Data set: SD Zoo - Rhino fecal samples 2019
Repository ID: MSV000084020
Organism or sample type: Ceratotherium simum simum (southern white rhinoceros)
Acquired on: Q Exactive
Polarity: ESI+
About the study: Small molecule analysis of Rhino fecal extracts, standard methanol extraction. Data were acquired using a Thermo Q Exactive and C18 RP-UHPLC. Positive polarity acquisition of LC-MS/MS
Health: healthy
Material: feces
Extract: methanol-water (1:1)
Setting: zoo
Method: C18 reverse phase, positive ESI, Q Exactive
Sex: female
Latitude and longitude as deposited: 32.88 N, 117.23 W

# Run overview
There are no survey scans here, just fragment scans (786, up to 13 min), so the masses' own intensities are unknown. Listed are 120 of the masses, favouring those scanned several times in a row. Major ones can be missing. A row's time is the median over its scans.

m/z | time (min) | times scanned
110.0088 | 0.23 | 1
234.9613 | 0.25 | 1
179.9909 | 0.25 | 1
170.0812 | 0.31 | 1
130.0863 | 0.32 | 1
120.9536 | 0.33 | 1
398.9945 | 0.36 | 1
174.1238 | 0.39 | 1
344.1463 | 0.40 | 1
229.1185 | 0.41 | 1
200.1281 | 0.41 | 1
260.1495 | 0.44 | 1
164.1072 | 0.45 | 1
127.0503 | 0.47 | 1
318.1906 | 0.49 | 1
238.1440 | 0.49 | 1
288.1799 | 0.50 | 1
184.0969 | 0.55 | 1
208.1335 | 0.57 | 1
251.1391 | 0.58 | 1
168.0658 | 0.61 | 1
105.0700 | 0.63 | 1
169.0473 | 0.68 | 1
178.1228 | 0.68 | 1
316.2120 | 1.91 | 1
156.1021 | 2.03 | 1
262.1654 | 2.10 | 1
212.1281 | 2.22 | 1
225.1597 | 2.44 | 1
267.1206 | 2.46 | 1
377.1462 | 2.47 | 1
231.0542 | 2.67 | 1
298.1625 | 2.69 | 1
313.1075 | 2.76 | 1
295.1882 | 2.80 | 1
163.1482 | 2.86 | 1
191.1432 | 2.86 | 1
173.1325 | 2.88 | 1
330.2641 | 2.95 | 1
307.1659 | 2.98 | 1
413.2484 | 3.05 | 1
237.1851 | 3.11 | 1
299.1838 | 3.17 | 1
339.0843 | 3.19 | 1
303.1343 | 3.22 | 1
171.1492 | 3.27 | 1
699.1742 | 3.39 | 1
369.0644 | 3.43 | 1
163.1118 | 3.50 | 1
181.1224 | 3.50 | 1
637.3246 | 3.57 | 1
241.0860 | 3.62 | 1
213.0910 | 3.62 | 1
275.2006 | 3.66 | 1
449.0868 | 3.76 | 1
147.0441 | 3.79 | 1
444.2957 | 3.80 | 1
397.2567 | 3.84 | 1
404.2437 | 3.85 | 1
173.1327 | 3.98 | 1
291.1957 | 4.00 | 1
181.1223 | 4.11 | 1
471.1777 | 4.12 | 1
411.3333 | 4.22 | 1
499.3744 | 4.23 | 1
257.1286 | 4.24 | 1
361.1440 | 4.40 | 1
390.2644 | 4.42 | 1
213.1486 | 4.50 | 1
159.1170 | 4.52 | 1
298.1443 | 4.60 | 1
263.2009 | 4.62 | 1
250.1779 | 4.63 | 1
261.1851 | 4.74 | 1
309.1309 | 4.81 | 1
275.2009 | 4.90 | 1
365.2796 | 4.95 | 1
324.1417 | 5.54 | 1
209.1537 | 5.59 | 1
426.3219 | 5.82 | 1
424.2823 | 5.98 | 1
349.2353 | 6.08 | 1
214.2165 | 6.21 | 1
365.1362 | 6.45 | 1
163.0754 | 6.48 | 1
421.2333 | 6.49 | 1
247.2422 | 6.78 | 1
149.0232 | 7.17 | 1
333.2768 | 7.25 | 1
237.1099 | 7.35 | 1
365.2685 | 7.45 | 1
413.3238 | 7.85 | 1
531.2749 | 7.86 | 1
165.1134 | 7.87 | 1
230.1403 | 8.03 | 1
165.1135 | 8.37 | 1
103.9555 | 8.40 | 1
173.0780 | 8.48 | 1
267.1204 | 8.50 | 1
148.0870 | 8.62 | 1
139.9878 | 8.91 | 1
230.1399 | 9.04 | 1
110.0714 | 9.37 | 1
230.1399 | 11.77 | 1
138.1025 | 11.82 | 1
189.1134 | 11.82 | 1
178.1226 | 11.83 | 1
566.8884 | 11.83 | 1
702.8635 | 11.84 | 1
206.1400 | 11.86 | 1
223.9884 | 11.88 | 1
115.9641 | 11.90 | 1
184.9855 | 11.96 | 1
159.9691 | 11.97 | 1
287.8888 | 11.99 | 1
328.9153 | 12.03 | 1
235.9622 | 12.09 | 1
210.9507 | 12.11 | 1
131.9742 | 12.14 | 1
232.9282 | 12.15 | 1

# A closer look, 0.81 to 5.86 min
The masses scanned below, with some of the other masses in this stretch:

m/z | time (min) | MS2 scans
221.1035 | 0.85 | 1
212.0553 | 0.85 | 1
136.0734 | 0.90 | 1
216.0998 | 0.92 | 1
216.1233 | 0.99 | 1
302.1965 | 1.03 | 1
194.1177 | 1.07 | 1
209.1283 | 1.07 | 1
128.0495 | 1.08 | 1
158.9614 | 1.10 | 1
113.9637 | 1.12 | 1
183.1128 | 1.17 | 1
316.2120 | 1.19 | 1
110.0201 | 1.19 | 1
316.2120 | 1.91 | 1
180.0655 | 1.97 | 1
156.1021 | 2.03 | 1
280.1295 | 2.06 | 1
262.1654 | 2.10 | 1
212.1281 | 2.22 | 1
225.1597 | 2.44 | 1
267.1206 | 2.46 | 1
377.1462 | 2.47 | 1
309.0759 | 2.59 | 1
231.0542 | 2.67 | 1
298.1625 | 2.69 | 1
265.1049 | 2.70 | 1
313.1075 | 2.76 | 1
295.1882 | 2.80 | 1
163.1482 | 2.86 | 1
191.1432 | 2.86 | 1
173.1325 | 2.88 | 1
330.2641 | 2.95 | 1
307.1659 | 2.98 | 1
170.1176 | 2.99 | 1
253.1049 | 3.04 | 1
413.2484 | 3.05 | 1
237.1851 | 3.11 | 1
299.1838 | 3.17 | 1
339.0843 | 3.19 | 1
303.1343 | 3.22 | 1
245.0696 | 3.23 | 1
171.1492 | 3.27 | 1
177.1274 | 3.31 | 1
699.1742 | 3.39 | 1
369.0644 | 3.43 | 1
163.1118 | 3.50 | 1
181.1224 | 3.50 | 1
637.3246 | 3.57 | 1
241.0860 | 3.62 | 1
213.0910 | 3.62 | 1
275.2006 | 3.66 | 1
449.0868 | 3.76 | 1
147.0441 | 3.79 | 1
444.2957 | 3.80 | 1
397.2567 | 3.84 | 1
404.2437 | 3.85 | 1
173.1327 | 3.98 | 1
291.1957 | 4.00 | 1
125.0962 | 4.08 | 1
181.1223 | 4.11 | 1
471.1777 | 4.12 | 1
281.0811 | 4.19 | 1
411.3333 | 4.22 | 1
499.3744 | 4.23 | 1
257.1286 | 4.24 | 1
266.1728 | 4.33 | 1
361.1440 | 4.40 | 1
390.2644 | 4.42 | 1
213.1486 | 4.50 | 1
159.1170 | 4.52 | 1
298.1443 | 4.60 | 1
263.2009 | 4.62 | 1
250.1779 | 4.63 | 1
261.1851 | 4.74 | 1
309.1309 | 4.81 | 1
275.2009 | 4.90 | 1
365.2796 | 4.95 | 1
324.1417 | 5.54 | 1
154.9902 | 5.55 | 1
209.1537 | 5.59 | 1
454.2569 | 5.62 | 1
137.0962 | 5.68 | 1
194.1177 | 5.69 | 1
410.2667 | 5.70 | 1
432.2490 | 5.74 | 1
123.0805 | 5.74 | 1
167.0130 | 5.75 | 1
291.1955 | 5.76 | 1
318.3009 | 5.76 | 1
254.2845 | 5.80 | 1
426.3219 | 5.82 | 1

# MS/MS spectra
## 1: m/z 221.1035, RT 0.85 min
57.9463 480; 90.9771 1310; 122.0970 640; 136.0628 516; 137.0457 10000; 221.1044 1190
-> Ion C10H13N4O2+, likely [M+H]+ of C10H12N4O2; structure open.
Peak formulas, by exact mass:
- 122.0970 = C8H12N+
- 137.0457 = C5H5N4O+
- 221.1044 = precursor

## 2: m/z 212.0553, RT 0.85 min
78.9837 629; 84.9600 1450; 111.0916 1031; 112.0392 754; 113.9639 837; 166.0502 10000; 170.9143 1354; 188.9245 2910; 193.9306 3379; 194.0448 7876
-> Ion C9H10NO5+, likely [M+H]+ of C9H9NO5; structure open.
Candidates for C9H9NO5 [M+H]+, with the chance of each:
- DIMBOA, COc1ccc2c(c1)OC(O)C(=O)N2O 35%
- 4-(3,5-dihydroxy-2-pyridinyl)-4-oxobutanoic acid, O=C(O)CCC(=O)c1ncc(O)cc1O 4%
- O=C(O)CNc1cc(C(=O)O)ccc1O (in silico) 3%
- other 58%
Peak formulas, by exact mass:
- 112.0392 = C5H6NO2+
- 166.0502 = C8H8NO3+
- 194.0448 = C9H8NO4+

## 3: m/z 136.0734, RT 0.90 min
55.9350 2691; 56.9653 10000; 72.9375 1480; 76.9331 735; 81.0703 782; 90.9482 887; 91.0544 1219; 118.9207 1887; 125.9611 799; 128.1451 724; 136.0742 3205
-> Reads as inorganic or metal-containing ion.

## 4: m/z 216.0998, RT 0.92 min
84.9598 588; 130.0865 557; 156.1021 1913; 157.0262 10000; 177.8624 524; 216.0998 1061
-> Ion C11H15NNaO2+, likely [M+Na]+ of C11H15NO2; structure open.
Peak formulas, by exact mass:
- 130.0865 = C6H12NO2+
- 156.1021 = C8H14NO2+
- 157.0262 = C8H6NaO2+
- 216.0998 = precursor

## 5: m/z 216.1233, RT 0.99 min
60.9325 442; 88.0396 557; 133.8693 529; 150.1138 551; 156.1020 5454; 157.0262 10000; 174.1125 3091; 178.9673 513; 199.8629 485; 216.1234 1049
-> Ion formula probably C10H18NO4+.

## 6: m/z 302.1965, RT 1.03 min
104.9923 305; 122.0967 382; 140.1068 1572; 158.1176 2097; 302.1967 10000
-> Ion C15H28NO5+, likely [M+H]+ of C15H27NO5; structure open. Likely class: Pyrrolizidines.
Candidates, with the chance of each:
- CC(C)C(O)(C(=O)OCC1CC[N+]2(O)CCCC12)C(C)O as [M]+ 28%
- Trachelanthine, CC(C)C(O)(C(=O)OCC1CC[N+]2([O-])CCCC12)C(C)O as [M+H]+ 12%
- Megalanthonine, CC(C)C(O)(C(=O)OCC1CCN2CCC(O)C12)C(C)O as [M+H]+ 11%
- CC(C)C(O)(C(=O)OCC1CC2CCC[N+]2([O-])C1)C(C)O as [M+H]+ 5%
- CC(C)C(O)(C(=O)OC1CCN2CCC(CO)C12)C(C)O as [M+H]+ 5%
- other 39%
Peak formulas, by exact mass:
- 122.0967 = C8H12N+
- 140.1068 = C8H14NO+
- 158.1176 = C8H16NO2+
- 302.1967 = precursor

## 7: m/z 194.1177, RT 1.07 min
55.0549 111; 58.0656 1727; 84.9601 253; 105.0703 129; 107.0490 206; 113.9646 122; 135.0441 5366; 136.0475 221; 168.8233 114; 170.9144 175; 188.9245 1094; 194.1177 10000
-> Composition C11H16NO2+; not identified further. Possibly formed in the source.
Peak formulas, by exact mass:
- 58.0656 = C3H8N+
- 135.0441 = C8H7O2+
- 194.1177 = precursor

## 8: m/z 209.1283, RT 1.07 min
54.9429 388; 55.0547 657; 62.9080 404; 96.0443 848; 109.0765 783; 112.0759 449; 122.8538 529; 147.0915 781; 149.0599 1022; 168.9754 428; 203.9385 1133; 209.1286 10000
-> Ion formula probably C11H17N2O2+. A better scan would help confirm this.
Peak formulas, by exact mass:
- 55.0547 = C4H7+
- 96.0443 = C5H6NO+
- 109.0765 = C6H9N2+
- 112.0759 = C6H10NO+
- 147.0915 = C9H11N2+
- 149.0599 = C9H9O2+
- 209.1286 = precursor

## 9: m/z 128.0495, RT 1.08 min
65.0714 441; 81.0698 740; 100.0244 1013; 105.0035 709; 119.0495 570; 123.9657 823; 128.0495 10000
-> Ion formula probably C9H6N+. This ion alone may not settle the call.

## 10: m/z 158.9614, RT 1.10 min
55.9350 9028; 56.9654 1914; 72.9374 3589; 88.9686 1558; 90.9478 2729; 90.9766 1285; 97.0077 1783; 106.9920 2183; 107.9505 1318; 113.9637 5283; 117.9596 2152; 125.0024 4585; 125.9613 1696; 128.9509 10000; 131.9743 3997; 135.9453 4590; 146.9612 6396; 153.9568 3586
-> Reads as salt cluster ion.

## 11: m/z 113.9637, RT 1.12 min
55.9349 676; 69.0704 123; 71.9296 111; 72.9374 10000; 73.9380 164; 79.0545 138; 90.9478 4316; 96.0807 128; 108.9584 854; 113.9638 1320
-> Reads as iron adduct ion (FeC2H4NO+).

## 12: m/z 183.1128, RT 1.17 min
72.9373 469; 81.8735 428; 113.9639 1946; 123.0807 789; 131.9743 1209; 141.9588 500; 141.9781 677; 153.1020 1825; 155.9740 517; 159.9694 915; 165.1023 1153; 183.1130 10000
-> Composition C9H15N2O2+; not identified further. A better scan would help confirm this.

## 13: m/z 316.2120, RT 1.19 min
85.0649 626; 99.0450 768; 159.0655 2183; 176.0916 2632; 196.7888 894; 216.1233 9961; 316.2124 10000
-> Tentatively COC(=O)CCC(=O)OCCN1C(C)(C)CC(O)CC1(C)C (C16H29NO5, [M+H]+).
Candidates for C16H29NO5 [M+H]+, with the chance of each:
- COC(=O)CCC(=O)OCCN1C(C)(C)CC(O)CC1(C)C 64%
- C=C(CC(=O)OC)OOCCN1C(C)(C)CC(O)CC1(C)C 6%
- COC(=O)CCC(=O)OCCN1C(C)(C)CCC(O)C1(C)C 3%
- other 27%
Peak formulas, by exact mass:
- 85.0649 = C5H9O+
- 99.0450 = C5H7O2+
- 159.0655 = C7H11O4+
- 176.0916 = C7H14NO4+
- 216.1233 = C10H18NO4+
- 316.2124 = precursor

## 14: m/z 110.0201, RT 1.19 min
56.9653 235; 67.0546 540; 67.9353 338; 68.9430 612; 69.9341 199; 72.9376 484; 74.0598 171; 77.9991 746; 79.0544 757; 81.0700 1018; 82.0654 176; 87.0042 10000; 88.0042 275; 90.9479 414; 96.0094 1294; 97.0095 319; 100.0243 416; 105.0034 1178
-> Reads as inorganic or metal-containing ion. A better scan would help confirm this.

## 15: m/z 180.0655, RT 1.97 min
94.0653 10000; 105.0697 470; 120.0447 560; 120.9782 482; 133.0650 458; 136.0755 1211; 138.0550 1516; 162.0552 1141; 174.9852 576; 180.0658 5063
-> Putatively 4-Acetamidobenzoic acid (C9H9NO3, [M+H]+): CC(=O)Nc1ccc(C(=O)O)cc1 No standard was run, so an isomer is possible. (Benzenoids > Benzene and substituted derivatives).
Peak formulas, by exact mass:
- 94.0653 = C6H8N+
- 120.0447 = C7H6NO+
- 136.0755 = C8H10NO+
- 138.0550 = C7H8NO2+
- 162.0552 = C9H8NO2+
- 180.0658 = precursor

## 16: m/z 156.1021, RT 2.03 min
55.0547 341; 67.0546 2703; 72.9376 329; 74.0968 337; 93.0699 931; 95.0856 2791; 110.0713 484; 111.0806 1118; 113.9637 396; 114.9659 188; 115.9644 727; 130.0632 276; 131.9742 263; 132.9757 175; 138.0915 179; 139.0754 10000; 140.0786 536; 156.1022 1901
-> Composition C8H14NO2+; not identified further.
Peak formulas, by exact mass:
- 67.0546 = C5H7+
- 93.0699 = C7H9+
- 95.0856 = C7H11+
- 111.0806 = C7H11O+
- 139.0754 = C8H11O2+
- 156.1022 = precursor

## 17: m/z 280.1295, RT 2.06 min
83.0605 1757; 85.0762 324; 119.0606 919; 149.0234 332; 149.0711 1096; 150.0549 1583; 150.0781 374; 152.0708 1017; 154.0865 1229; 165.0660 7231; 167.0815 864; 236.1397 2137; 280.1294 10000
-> Formula only (level 4): C13H17N3O4, [M+H]+.
Peak formulas, by exact mass:
- 83.0605 = C4H7N2+
- 85.0762 = C4H9N2+
- 119.0606 = C7H7N2+
- 149.0234 = C8H5O3+
- 149.0711 = C8H9N2O+
- 150.0549 = C8H8NO2+
- 152.0708 = C8H10NO2+
- 154.0865 = C8H12NO2+
- 165.0660 = C8H9N2O2+
- 167.0815 = C8H11N2O2+
- 236.1397 = C12H18N3O2+
- 280.1294 = precursor

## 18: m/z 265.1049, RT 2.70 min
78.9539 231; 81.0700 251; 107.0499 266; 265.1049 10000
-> Composition C12H18NaO5+; not identified further. This ion alone may not settle the call.
Peak formulas, by exact mass:
- 81.0700 = C6H9+
- 107.0499 = C7H7O+
- 265.1049 = precursor

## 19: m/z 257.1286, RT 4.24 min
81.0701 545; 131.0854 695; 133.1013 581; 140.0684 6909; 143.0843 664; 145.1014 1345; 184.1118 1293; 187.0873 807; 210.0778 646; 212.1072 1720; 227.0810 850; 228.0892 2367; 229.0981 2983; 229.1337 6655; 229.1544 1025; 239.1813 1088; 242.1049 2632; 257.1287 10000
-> Composition C15H17N2O2+; not identified further.
Peak formulas, by exact mass:
- 81.0701 = C6H9+
- 131.0854 = C10H11+
- 133.1013 = C10H13+
- 145.1014 = C11H13+
- 184.1118 = C13H14N+
- 187.0873 = C11H11N2O+
- 212.1072 = C14H14NO+
- 227.0810 = C13H11N2O2+
- 228.0892 = C13H12N2O2+•
- 229.0981 = C13H13N2O2+
- 229.1337 = C14H17N2O+
- 242.1049 = C14H14N2O2+•
- 257.1287 = precursor

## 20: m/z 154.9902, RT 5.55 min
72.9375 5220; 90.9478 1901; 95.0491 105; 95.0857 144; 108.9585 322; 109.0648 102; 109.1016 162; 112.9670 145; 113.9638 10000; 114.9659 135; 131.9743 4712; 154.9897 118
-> Reads as inorganic or metal-containing ion.

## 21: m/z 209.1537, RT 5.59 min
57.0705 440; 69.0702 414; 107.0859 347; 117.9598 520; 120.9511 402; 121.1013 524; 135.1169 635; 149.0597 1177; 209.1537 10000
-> Ion formula probably C13H21O2+.
Candidates for C13H20O2 [M+H]+, with the chance of each:
- Carvyl propionate, C=C(C)C1CC=C(C)C(OC(=O)CC)C1 27%
- (5alpha,8beta,9beta)-5,9-Epoxy-3,6-megastigmadien-8-ol, CC1OC2(C)C=CCC(C)(C)C2=CC1O 6%
- ethyl (2E)-2-(3,4-dimethylcyclohept-3-en-1-ylidene)acetate, CCOC(=O)C=C1CCCC(C)=C(C)C1 5%
- other 62%
Peak formulas, by exact mass:
- 57.0705 = C4H9+
- 69.0702 = C5H9+
- 107.0859 = C8H11+
- 121.1013 = C9H13+
- 135.1169 = C10H15+
- 209.1537 = precursor

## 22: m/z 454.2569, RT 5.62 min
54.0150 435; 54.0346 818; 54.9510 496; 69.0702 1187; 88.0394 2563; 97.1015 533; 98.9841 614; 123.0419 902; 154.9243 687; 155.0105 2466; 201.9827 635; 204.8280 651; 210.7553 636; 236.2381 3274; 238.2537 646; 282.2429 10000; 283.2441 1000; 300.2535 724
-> Tentatively the lipid LPS O-14:1 (C20H40NO8P, [M+H]+).
Peak formulas, by exact mass:
- 54.0346 = C3H4N+
- 69.0702 = C5H9+
- 88.0394 = C3H6NO2+
- 97.1015 = C7H13+
- 98.9841 = H4O4P+
- 155.0105 = C3H8O5P+
- 236.2381 = C16H30N+
- 238.2537 = C16H32N+
- 282.2429 = C17H32NO2+
- 300.2535 = C17H34NO3+

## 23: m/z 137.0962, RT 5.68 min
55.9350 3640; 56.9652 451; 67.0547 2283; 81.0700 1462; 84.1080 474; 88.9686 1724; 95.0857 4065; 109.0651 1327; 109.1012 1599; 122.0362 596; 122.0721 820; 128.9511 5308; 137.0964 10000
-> Composition C9H13O+; not identified further.
Peak formulas, by exact mass:
- 67.0547 = C5H7+
- 81.0700 = C6H9+
- 95.0857 = C7H11+
- 109.0651 = C7H9O+
- 109.1012 = C8H13+
- 122.0721 = C8H10O+•
- 137.0964 = precursor

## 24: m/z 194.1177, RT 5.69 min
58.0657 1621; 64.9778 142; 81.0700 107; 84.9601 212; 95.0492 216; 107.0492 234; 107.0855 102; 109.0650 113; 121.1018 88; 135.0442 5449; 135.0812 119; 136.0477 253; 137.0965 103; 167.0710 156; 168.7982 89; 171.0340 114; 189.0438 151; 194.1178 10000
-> Tentatively (4-carboxyphenyl)methyl-trimethylazanium, C[N+](C)(C)Cc1ccc(C(=O)O)cc1 (C11H16NO2, [M]+).
Candidates for C11H16NO2 [M]+, with the chance of each:
- (4-carboxyphenyl)methyl-trimethylazanium, C[N+](C)(C)Cc1ccc(C(=O)O)cc1 56%
- (3-carboxyphenyl)methyl-trimethylazanium, C[N+](C)(C)Cc1cccc(C(=O)O)c1 6%
- other 38%
Peak formulas, by exact mass:
- 58.0657 = C3H8N+
- 107.0492 = C7H7O+
- 135.0442 = C8H7O2+
- 194.1178 = precursor

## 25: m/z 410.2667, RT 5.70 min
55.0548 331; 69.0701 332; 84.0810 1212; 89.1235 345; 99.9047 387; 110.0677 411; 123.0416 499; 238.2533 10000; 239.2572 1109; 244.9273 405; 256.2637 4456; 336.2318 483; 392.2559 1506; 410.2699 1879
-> Lipid LPE O-14:1 (C19H40NO6P, [M+H]+); chains and positions are not fixed.
Peak formulas, by exact mass:
- 84.0810 = C5H10N+
- 238.2533 = C16H32N+
- 256.2637 = C16H34NO+
- 392.2559 = C19H39NO5P+
- 410.2699 = precursor

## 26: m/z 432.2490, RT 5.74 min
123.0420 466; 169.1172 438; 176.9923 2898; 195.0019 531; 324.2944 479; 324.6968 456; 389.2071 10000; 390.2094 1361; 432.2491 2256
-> Elutes with scan 25, and the two masses fit one molecule, C19H40NO6P, as [M+H]+ there and [M+Na]+ here. Likely the lipid LPE O-14:1 (C19H40NO6P, [M+Na]+).
Peak formulas, by exact mass:
- 123.0420 = C5H8NaO2+
- 176.9923 = C3H7NaO5P+
- 389.2071 = C17H35NaO6P+
- 432.2491 = precursor

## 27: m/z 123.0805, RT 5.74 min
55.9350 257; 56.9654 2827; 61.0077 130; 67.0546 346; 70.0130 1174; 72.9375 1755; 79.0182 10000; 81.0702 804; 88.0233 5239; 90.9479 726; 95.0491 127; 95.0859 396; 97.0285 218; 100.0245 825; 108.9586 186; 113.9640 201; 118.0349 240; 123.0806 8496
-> Ion C8H11O+, likely [M+H]+ of C8H10O; structure open.

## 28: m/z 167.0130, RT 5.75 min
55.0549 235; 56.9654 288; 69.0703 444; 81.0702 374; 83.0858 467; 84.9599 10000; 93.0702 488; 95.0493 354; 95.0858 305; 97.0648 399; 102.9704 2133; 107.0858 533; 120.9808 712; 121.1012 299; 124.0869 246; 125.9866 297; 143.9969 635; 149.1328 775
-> Reads as calcium adduct ion (CaC5H7N2O2+).

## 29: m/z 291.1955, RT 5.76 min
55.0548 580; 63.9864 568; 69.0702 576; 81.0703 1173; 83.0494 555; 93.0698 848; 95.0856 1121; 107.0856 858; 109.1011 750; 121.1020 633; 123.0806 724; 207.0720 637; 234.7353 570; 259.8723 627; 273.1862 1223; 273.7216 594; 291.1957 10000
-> Composition C18H27O3+; not identified further.
Peak formulas, by exact mass:
- 55.0548 = C4H7+
- 69.0702 = C5H9+
- 81.0703 = C6H9+
- 83.0494 = C5H7O+
- 93.0698 = C7H9+
- 95.0856 = C7H11+
- 107.0856 = C8H11+
- 109.1011 = C8H13+
- 121.1020 = C9H13+
- 123.0806 = C8H11O+
- 291.1957 = precursor

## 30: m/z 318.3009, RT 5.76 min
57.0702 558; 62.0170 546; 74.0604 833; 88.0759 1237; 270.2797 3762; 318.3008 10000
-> Ion formula probably C18H40NO3+.
Peak formulas, by exact mass:
- 57.0702 = C4H9+
- 74.0604 = C3H8NO+
- 88.0759 = C4H10NO+
- 270.2797 = C17H36NO+
- 318.3008 = precursor

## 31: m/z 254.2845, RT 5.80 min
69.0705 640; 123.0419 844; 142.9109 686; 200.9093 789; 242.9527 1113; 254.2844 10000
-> Composition C17H36N+; not identified further. A better scan would help confirm this.

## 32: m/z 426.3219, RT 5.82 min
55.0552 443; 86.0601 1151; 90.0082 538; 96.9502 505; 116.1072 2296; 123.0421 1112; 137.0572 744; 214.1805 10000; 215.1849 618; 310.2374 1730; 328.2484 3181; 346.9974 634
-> Ranked ion formulas (unconfirmed): C24H44NO5+, score 0.76. If C24H44NO5+: fragments: 328.2484 C18H34NO4+, 310.2374 C18H32NO3+, 214.1805 C12H24NO2+, 55.0552 C4H7+.

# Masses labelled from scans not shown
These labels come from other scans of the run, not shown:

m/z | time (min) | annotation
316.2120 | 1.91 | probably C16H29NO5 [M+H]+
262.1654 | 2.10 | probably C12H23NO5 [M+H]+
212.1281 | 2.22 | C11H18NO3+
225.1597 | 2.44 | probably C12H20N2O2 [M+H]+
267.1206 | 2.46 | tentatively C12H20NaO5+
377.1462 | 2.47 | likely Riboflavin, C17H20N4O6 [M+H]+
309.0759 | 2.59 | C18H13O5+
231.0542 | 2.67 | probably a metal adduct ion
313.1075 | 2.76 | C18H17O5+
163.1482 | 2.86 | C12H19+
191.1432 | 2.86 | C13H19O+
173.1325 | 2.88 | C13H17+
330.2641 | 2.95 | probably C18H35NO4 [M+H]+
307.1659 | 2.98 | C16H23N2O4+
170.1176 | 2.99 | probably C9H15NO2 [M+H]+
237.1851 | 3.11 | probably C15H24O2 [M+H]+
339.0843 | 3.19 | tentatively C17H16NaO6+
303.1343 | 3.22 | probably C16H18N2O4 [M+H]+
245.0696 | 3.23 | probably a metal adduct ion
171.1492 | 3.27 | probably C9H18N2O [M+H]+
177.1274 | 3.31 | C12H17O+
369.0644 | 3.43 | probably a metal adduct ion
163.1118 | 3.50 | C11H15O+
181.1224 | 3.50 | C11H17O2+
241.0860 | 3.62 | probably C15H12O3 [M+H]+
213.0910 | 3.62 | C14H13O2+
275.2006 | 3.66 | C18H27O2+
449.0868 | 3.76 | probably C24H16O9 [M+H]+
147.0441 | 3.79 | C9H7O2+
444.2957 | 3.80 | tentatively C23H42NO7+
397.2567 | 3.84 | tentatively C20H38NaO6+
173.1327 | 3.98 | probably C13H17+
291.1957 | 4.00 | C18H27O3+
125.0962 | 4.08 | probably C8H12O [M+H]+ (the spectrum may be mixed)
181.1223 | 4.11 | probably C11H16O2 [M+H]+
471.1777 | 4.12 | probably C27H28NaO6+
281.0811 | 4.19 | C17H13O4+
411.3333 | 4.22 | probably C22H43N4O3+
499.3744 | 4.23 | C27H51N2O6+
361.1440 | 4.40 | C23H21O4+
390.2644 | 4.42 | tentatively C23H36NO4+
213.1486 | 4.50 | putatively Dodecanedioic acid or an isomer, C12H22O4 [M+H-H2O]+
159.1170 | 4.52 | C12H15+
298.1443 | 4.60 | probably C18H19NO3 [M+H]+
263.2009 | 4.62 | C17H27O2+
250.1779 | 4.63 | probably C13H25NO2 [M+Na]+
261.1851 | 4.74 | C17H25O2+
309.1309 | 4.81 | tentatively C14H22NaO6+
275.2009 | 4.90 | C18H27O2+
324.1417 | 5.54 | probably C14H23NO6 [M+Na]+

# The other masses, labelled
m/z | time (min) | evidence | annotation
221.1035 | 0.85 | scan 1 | probably C10H12N4O2 [M+H]+
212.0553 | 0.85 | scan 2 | probably C9H9NO5 [M+H]+
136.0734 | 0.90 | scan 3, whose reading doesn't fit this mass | unknown
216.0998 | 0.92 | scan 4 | probably C11H15NO2 [M+Na]+
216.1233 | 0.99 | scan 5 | tentatively C10H18NO4+
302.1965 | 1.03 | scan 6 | probably C15H27NO5 [M+H]+
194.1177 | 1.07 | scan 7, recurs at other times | C11H16NO2+ (perhaps background, or a peak's tail)
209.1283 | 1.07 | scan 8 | tentatively C11H17N2O2+
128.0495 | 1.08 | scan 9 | tentatively C9H6N+
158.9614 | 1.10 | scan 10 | probably a salt cluster ion
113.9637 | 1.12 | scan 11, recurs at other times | probably an iron adduct ion (perhaps background, or a peak's tail)
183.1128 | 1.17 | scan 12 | probably C9H15N2O2+
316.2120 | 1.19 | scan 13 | tentatively COC(=O)CCC(=O)OCCN1C(C)(C)CC(O)CC1(C)C, C16H29NO5 [M+H]+, usually a lab contaminant
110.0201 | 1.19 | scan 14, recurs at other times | probably an inorganic or metal-containing ion (perhaps background, or a peak's tail)
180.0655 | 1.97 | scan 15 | putatively 4-Acetamidobenzoic acid, C9H9NO3 [M+H]+
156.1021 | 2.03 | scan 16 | C8H14NO2+
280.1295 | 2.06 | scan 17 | probably C13H17N3O4 [M+H]+
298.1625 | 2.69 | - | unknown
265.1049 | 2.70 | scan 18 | probably C12H18NaO5+
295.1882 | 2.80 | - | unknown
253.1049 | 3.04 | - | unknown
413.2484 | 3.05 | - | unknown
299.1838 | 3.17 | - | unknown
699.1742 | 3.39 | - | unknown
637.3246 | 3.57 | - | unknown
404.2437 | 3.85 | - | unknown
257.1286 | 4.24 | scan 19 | C15H17N2O2+
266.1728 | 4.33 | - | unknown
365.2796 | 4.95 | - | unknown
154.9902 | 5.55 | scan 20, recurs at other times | probably an inorganic or metal-containing ion (perhaps background, or a peak's tail)
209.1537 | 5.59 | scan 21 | tentatively C13H21O2+
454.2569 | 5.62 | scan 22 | tentatively LPS O-14:1, C20H40NO8P [M+H]+
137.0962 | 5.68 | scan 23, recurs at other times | C9H13O+ (perhaps background, or a peak's tail)
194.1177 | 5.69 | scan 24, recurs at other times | tentatively (4-carboxyphenyl)methyl-trimethylazanium, C11H16NO2 [M]+, usually a lab contaminant (perhaps background, or a peak's tail)
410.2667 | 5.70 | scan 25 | LPE O-14:1, C19H40NO6P [M+H]+
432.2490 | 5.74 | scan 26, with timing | probably [M+Na]+ of the molecule that gives 410.2667 (LPE O-14:1)
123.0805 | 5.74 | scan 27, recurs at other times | probably C8H10O [M+H]+ (perhaps background, or a peak's tail)
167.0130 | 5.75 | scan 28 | probably a calcium adduct ion
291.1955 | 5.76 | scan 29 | C18H27O3+
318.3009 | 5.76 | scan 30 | tentatively C18H40NO3+
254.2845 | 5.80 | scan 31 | probably C17H36N+
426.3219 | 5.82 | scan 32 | unknown

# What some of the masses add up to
- At 5.70 min, 2 masses probably come from one molecule, LPE O-14:1 (C19H40NO6P): 410.2667 [M+H]+ and 432.2490 [M+Na]+.